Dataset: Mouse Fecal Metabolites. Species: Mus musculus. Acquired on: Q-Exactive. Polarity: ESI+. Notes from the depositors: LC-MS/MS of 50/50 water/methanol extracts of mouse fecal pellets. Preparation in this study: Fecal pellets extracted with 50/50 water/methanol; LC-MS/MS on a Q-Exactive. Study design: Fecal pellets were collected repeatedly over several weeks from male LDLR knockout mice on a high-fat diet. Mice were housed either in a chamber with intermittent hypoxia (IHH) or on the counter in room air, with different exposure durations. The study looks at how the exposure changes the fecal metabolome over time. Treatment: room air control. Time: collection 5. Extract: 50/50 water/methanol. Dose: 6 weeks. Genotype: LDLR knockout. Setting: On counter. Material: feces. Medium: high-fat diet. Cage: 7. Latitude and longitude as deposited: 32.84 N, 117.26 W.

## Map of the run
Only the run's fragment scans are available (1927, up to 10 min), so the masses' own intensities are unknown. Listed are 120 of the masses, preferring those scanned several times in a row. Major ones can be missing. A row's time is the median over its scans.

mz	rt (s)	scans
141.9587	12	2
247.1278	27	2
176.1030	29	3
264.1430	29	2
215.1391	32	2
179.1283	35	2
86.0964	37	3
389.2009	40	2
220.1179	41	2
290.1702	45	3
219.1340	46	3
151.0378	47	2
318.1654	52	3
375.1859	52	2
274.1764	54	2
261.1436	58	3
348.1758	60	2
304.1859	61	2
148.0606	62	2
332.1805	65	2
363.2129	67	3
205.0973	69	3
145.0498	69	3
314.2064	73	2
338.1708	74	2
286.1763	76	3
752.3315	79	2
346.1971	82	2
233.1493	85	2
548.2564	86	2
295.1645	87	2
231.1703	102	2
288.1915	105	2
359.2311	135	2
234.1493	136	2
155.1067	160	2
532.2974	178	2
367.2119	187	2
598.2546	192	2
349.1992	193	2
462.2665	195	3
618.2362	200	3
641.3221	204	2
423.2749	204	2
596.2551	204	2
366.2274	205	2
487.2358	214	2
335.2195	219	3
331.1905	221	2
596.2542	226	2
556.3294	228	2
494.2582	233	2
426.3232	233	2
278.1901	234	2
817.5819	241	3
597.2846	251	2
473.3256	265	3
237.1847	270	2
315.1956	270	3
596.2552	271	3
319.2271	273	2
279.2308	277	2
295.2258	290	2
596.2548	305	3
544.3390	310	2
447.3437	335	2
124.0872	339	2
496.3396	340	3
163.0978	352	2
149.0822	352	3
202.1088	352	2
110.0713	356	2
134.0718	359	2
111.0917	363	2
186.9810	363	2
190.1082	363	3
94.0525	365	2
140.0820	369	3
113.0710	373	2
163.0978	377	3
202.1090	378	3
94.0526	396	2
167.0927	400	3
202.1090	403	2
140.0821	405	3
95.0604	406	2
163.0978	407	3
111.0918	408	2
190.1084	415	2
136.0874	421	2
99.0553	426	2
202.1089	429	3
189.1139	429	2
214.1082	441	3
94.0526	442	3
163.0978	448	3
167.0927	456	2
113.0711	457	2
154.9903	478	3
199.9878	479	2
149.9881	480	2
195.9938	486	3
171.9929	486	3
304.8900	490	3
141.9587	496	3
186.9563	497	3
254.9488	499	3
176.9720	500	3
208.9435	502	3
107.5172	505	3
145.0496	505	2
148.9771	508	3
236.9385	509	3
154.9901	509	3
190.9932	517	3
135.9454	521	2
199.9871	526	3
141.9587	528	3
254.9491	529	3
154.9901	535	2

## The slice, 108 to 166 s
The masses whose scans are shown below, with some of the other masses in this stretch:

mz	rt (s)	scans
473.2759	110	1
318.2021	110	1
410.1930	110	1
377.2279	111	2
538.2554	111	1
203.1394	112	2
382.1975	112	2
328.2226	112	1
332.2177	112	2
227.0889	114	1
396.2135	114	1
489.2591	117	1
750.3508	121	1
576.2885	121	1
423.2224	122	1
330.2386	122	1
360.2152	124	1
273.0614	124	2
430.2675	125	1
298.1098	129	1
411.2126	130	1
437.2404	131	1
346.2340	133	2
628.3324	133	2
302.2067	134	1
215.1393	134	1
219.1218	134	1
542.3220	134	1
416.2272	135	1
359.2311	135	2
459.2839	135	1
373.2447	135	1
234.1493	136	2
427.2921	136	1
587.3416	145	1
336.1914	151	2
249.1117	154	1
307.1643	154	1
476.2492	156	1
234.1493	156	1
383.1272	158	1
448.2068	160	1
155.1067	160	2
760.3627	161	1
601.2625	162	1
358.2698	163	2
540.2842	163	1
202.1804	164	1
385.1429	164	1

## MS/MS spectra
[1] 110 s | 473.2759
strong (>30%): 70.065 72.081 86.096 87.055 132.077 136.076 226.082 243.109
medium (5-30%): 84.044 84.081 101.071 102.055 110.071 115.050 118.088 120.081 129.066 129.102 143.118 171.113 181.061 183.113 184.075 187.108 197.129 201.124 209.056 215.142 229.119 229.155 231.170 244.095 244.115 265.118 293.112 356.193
By mass alone: 120.081 C8H10N+, 102.055 C4H8NO2+, 101.071 C4H9N2O+, 87.055 C3H7N2O+, 86.096 C5H12N+, 84.081 C5H10N+, 84.044 C4H6NO+, 72.081 C4H10N+, 70.065 C4H8N+.

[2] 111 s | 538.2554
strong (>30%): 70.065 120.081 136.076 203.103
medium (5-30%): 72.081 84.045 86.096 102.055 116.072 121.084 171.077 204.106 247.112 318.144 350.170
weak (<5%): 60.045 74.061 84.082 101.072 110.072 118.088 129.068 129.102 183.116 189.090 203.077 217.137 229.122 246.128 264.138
Ion C24H36N5O9+, likely [M+H]+ of C24H35N5O9; structure open.
Peaks:
350.170 C17H24N3O5+
318.144 C16H20N3O4+
247.112 C18H15O+
246.128 C18H16N+
203.103 C8H15N2O4+
171.077 C7H11N2O3+
136.076 C8H10NO+
129.102 C6H13N2O+
120.081 C8H10N+
102.055 C4H8NO2+
86.096 C5H12N+
84.045 C4H6NO+
72.081 C4H10N+
70.065 C4H8N+
Structure candidates for C24H35N5O9 [M+H]+, most likely first:
CC(O)C(NC(=O)C(N)CO)C(=O)NC(Cc1ccccc1)C(=O)N1CCCC1C(=O)NC(CO)C(=O)O (in silico): 11%
none of these: 89%

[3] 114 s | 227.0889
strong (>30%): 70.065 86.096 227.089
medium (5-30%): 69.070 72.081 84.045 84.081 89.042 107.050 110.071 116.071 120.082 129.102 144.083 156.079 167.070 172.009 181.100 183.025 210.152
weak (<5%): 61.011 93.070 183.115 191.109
By mass alone: 116.071 C5H10NO2+, 84.081 C5H10N+, 72.081 C4H10N+, 70.065 C4H8N+, 69.070 C5H9+.

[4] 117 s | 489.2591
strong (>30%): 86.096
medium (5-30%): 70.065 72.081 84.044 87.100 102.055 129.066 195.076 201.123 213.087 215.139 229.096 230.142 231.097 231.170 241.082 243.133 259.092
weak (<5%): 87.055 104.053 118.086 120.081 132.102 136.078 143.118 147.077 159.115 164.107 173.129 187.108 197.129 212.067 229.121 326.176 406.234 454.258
Ion C21H37N4O9+, likely [M+H]+ of C21H36N4O9; structure open. This scan alone may not settle the call.
Peaks:
259.092 C10H15N2O6+
243.133 C11H19N2O4+
241.082 C10H13N2O5+
231.170 C11H23N2O3+
231.097 C9H15N2O5+
229.096 C13H13N2O2+
215.139 C10H19N2O3+
213.087 C9H13N2O4+
201.123 C9H17N2O3+
195.076 C9H11N2O3+
173.129 C8H17N2O2+
129.066 C5H9N2O2+
118.086 C5H12NO2+
102.055 C4H8NO2+
86.096 C5H12N+
84.044 C4H6NO+
72.081 C4H10N+
70.065 C4H8N+

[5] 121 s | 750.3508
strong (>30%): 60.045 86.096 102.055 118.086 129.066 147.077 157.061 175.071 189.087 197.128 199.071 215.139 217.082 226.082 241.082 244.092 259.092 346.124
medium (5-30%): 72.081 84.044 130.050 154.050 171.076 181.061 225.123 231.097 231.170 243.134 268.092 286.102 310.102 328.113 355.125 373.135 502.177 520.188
Ion C30H52N7O15+, likely [M+H]+ of C30H51N7O15; structure open. Likely class: Carboxylic acids and derivatives.
Peaks:
286.102 C11H16N3O6+
259.092 C10H15N2O6+
231.170 C11H23N2O3+
225.123 C11H17N2O3+
215.139 C10H19N2O3+
197.128 C10H17N2O2+
181.061 C8H9N2O3+
171.076 C7H11N2O3+
157.061 C6H9N2O3+
154.050 C7H8NO3+
147.077 C5H11N2O3+
130.050 C5H8NO3+
129.066 C5H9N2O2+
118.086 C5H12NO2+
102.055 C4H8NO2+
86.096 C5H12N+
84.044 C4H6NO+
72.081 C4H10N+
60.045 C2H6NO+
Structure candidates for C30H51N7O15 [M+H]+, most likely first:
CC(C)CC(NC(=O)C(CCC(=O)O)NC(=O)C(CCC(=O)O)NC(=O)C(CO)NC(=O)C(CO)NC(=O)C(N)CO)C(=O)NC(C(=O)O)C(C)C (in silico): 11%
none of these: 89%

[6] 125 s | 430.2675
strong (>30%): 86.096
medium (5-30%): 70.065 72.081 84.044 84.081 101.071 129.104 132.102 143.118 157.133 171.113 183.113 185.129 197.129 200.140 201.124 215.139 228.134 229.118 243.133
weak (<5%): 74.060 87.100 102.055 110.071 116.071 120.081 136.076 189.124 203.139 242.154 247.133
Ion C19H36N5O6+, likely [M+H]+ of C19H35N5O6; structure open.
Peaks:
243.133 C11H19N2O4+
229.118 C10H17N2O4+
228.134 C10H18N3O3+
215.139 C10H19N2O3+
203.139 C9H19N2O3+
201.124 C9H17N2O3+
200.140 C9H18N3O2+
197.129 C10H17N2O2+
189.124 C8H17N2O3+
185.129 C9H17N2O2+
183.113 C9H15N2O2+
171.113 C8H15N2O2+
157.133 C8H17N2O+
143.118 C7H15N2O+
136.076 C8H10NO+
132.102 C6H14NO2+
102.055 C4H8NO2+
101.071 C4H9N2O+
86.096 C5H12N+
84.081 C5H10N+
84.044 C4H6NO+
72.081 C4H10N+
70.065 C4H8N+

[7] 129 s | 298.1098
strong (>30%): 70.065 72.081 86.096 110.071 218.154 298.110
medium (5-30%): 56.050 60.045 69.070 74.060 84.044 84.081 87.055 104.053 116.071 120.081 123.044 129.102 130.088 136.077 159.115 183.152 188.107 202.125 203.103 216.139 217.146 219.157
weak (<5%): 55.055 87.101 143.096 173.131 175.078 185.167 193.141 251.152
Mass differences fit SO3 to 218.154. By mass alone: 120.081 C8H10N+, 116.071 C5H10NO2+, 87.055 C3H7N2O+, 86.096 C5H12N+, 84.081 C5H10N+, 84.044 C4H6NO+, 74.060 C3H8NO+, 72.081 C4H10N+, 70.065 C4H8N+, 69.070 C5H9+, 60.045 C2H6NO+, 56.050 C3H6N+. Ranked ion formulas (unconfirmed): C14H20NO4S+ 0.16.

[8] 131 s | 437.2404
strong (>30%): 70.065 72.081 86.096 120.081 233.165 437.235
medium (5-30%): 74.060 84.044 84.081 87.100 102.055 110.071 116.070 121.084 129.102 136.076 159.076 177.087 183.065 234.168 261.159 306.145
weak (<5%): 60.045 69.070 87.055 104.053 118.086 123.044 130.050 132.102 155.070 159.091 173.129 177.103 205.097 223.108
Ion C21H33N4O6+, likely [M+H]+ of C21H32N4O6; structure open. Likely class: Polypeptides. This scan alone may not settle the call.
Peaks:
437.235 C21H33N4O6+ (precursor)
306.145 C15H20N3O4+
261.159 C15H21N2O2+
233.165 C14H21N2O+
223.108 C11H15N2O3+
205.097 C11H13N2O2+
183.065 C9H11O4+
177.103 C10H13N2O+
177.087 C6H13N2O4+
159.076 C6H11N2O3+
136.076 C8H10NO+
129.102 C6H13N2O+
123.044 C7H7O2+
120.081 C8H10N+
118.086 C5H12NO2+
116.070 C5H10NO2+
110.071 C5H8N3+
102.055 C4H8NO2+
86.096 C5H12N+
84.081 C5H10N+
84.044 C4H6NO+
74.060 C3H8NO+
72.081 C4H10N+
70.065 C4H8N+
Structure candidates for C21H32N4O6 [M+H]+, most likely first:
CC(C)CC(NC(=O)C(N)Cc1ccccc1)C(=O)NC(C)C(=O)NC(CO)C(=O)O (in silico): 11%
CCC(C)C(NC(=O)C(N)Cc1ccccc1)C(=O)NC(C)C(=O)NC(CO)C(=O)O (in silico): 3%
none of these: 86%

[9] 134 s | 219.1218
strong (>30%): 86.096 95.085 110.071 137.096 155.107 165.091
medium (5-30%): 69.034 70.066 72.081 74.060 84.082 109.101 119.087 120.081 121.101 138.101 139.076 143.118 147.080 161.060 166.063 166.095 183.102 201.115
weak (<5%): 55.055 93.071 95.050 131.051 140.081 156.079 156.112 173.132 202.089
Mass differences fit 2 H2O to 183.102, 3 H2O to 165.091, CH2O2 + H2O to 155.107. By mass alone: 121.101 C9H13+, 120.081 C8H10N+, 109.101 C8H13+, 95.085 C7H11+, 86.096 C5H12N+, 84.082 C5H10N+, 74.060 C3H8NO+, 72.081 C4H10N+, 70.066 C4H8N+, 69.034 C4H5O+.

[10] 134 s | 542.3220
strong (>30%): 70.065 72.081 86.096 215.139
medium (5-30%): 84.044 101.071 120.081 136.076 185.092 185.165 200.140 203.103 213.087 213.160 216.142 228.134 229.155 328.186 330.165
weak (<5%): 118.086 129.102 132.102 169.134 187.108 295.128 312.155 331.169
[M+H]+ of C25H43N5O8; a weak lead is CC(C)CC(N)C(=O)NC(CC(=O)O)C(=O)NC(C(=O)N1CCCC1C(=O)NC(C(=O)O)C(C)C)C(C)C or something close to it. Likely class: Polypeptides.
Peaks:
330.165 C14H24N3O6+
328.186 C15H26N3O5+
229.155 C11H21N2O3+
228.134 C10H18N3O3+
215.139 C10H19N2O3+
213.160 C11H21N2O2+
213.087 C9H13N2O4+
203.103 C8H15N2O4+
200.140 C9H18N3O2+
187.108 C8H15N2O3+
185.165 C10H21N2O+
185.092 C8H13N2O3+
136.076 C8H10NO+
129.102 C6H13N2O+
120.081 C8H10N+
118.086 C5H12NO2+
101.071 C4H9N2O+
86.096 C5H12N+
84.044 C4H6NO+
72.081 C4H10N+
70.065 C4H8N+

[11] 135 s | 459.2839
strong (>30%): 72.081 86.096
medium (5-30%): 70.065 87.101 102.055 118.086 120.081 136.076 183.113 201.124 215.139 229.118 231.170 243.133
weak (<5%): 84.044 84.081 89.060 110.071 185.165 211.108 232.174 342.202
Tentative composition C21H39N4O7+.
Peaks:
243.133 C11H19N2O4+
231.170 C11H23N2O3+
229.118 C10H17N2O4+
215.139 C10H19N2O3+
201.124 C9H17N2O3+
185.165 C10H21N2O+
183.113 C9H15N2O2+
136.076 C8H10NO+
120.081 C8H10N+
118.086 C5H12NO2+
102.055 C4H8NO2+
89.060 C4H9O2+
86.096 C5H12N+
84.044 C4H6NO+
72.081 C4H10N+
70.065 C4H8N+

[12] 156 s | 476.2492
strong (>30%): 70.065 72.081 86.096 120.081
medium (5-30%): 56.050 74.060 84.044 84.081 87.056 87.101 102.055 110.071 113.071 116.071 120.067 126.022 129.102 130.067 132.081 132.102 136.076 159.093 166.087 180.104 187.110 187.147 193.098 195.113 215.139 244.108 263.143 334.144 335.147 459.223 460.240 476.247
Tentative composition C23H34N5O6+. This ion alone may not settle the call.
Peaks:
476.247 C23H34N5O6+ (precursor)
459.223 C23H31N4O6+ loss of NH3
334.144 C21H20NO3+
263.143 C19H19O+
244.108 C13H14N3O2+
215.139 C10H19N2O3+
195.113 C10H15N2O2+
193.098 C10H13N2O2+
166.087 C9H12NO2+
136.076 C8H10NO+
132.102 C6H14NO2+
132.081 C9H10N+
129.102 C6H13N2O+
120.081 C8H10N+
116.071 C5H10NO2+
113.071 C5H9N2O+
110.071 C5H8N3+
102.055 C4H8NO2+
87.056 C3H7N2O+
86.096 C5H12N+
84.081 C5H10N+
84.044 C4H6NO+
74.060 C3H8NO+
72.081 C4H10N+
70.065 C4H8N+
56.050 C3H6N+

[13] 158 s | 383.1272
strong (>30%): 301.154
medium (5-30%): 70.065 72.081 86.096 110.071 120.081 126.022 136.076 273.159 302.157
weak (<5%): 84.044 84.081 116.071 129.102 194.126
By mass alone: 120.081 C8H10N+, 86.096 C5H12N+, 72.081 C4H10N+, 70.065 C4H8N+. Ranked ion formulas (unconfirmed): C17H23N2O6S+ 0.24.

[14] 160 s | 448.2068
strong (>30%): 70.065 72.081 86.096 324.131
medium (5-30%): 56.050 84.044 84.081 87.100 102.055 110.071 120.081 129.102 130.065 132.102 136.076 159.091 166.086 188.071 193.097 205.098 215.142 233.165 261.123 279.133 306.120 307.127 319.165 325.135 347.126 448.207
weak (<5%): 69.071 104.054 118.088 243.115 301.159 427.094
Tentative composition C20H31N3NaO7+. This ion alone may not settle the call.
Peaks:
448.207 C20H31N3NaO7+ (precursor)
319.165 C17H23N2O4+
233.165 C14H21N2O+
215.142 C15H19O+
193.097 C10H13N2O2+
188.071 C11H10NO2+
166.086 C9H12NO2+
159.091 C10H11N2+
136.076 C8H10NO+
132.102 C6H14NO2+
130.065 C9H8N+
129.102 C6H13N2O+
120.081 C8H10N+
110.071 C5H8N3+
102.055 C4H8NO2+
86.096 C5H12N+
84.081 C5H10N+
84.044 C4H6NO+
72.081 C4H10N+
70.065 C4H8N+
69.071 C5H9+
56.050 C3H6N+

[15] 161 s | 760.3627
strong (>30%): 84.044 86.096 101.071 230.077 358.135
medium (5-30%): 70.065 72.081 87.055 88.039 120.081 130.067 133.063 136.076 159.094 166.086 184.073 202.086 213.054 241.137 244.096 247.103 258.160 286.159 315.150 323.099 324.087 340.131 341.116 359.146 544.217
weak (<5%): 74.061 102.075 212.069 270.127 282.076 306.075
Ion C34H50N9O11+, likely [M+H]+ of C34H49N9O11; structure open. Likely class: Polypeptides. This scan alone may not settle the call.
Peaks:
258.160 C15H20N3O+
230.077 C8H12N3O5+
213.054 C13H9O3+
202.086 C12H12NO2+
166.086 C9H12NO2+
136.076 C8H10NO+
120.081 C8H10N+
101.071 C4H9N2O+
88.039 C3H6NO2+
87.055 C3H7N2O+
86.096 C5H12N+
84.044 C4H6NO+
74.061 C3H8NO+
72.081 C4H10N+
70.065 C4H8N+
Structure candidates for C34H49N9O11 [M+H]+, most likely first:
CC(C)C(NC(=O)C(NC(=O)C(Cc1c[nH]c2ccccc12)NC(=O)C(CCC(N)=O)NC(=O)C(CC(=O)O)NC(=O)C(N)CC(N)=O)C(C)C)C(=O)O (in silico): 16%
none of these: 84%

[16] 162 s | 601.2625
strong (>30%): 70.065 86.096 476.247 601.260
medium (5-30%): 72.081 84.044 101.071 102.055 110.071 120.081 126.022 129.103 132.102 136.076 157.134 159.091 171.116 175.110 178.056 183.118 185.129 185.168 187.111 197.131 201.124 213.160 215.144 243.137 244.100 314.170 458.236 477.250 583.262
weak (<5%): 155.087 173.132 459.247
By mass alone: 159.091 C10H11N2+, 120.081 C8H10N+, 102.055 C4H8NO2+, 101.071 C4H9N2O+, 86.096 C5H12N+, 84.044 C4H6NO+, 72.081 C4H10N+, 70.065 C4H8N+.

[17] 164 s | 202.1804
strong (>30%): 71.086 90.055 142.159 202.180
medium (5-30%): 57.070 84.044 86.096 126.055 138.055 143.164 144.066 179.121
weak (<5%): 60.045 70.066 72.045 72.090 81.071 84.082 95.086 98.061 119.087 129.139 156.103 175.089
Ion C11H24NO2+, likely [M+H]+ of C11H23NO2; structure open. Likely class: Carboxylic acids and derivatives.
Peaks:
202.180 C11H24NO2+ (precursor)
142.159 C9H20N+ loss of C2H4O2
90.055 C3H8NO2+
86.096 C5H12N+
84.082 C5H10N+
84.044 C4H6NO+
72.045 C3H6NO+
71.086 C5H11+
57.070 C4H9+

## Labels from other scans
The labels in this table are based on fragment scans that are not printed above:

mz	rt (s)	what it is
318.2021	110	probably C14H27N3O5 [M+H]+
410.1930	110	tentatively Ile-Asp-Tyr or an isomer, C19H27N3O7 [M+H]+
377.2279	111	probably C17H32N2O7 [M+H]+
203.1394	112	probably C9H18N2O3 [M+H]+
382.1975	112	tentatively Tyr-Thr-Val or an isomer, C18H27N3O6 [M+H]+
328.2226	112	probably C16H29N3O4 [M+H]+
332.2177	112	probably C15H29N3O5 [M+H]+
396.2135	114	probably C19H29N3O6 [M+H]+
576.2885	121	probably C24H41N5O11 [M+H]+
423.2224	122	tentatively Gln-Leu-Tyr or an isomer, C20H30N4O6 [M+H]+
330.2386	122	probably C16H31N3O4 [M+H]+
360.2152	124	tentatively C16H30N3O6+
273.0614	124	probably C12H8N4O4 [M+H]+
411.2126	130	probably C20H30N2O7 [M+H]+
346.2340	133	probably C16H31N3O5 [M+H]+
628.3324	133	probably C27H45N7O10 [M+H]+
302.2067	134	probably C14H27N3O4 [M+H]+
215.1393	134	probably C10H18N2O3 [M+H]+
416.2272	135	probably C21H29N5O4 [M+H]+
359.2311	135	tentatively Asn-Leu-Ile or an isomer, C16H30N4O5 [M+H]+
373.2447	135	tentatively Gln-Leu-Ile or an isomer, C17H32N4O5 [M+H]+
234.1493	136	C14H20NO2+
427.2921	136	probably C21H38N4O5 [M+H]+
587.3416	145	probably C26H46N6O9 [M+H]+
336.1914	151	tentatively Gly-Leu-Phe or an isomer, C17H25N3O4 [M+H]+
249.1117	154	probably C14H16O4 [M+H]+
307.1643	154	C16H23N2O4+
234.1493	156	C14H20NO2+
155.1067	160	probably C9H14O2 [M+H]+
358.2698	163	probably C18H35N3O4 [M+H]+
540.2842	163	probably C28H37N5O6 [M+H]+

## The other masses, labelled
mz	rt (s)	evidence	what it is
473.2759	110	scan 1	unknown
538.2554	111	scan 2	probably C24H35N5O9 [M+H]+
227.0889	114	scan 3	unknown
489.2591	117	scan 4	probably C21H36N4O9 [M+H]+
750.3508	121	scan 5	probably C30H51N7O15 [M+H]+
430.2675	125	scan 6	probably C19H35N5O6 [M+H]+
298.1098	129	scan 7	unknown
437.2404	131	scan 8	probably C21H32N4O6 [M+H]+
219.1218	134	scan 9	unknown
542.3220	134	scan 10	tentatively CC(C)CC(N)C(=O)NC(CC(=O)O)C(=O)NC(C(=O)N1CCCC1C(=O)NC(C(=O)O)C(C)C)C(C)C or an isomer, C25H43N5O8 [M+H]+
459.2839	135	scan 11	tentatively C21H39N4O7+
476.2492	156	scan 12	tentatively C23H34N5O6+
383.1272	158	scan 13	unknown
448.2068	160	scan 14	tentatively C20H31N3NaO7+
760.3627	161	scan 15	probably C34H49N9O11 [M+H]+
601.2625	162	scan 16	unknown
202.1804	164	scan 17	probably C11H23NO2 [M+H]+
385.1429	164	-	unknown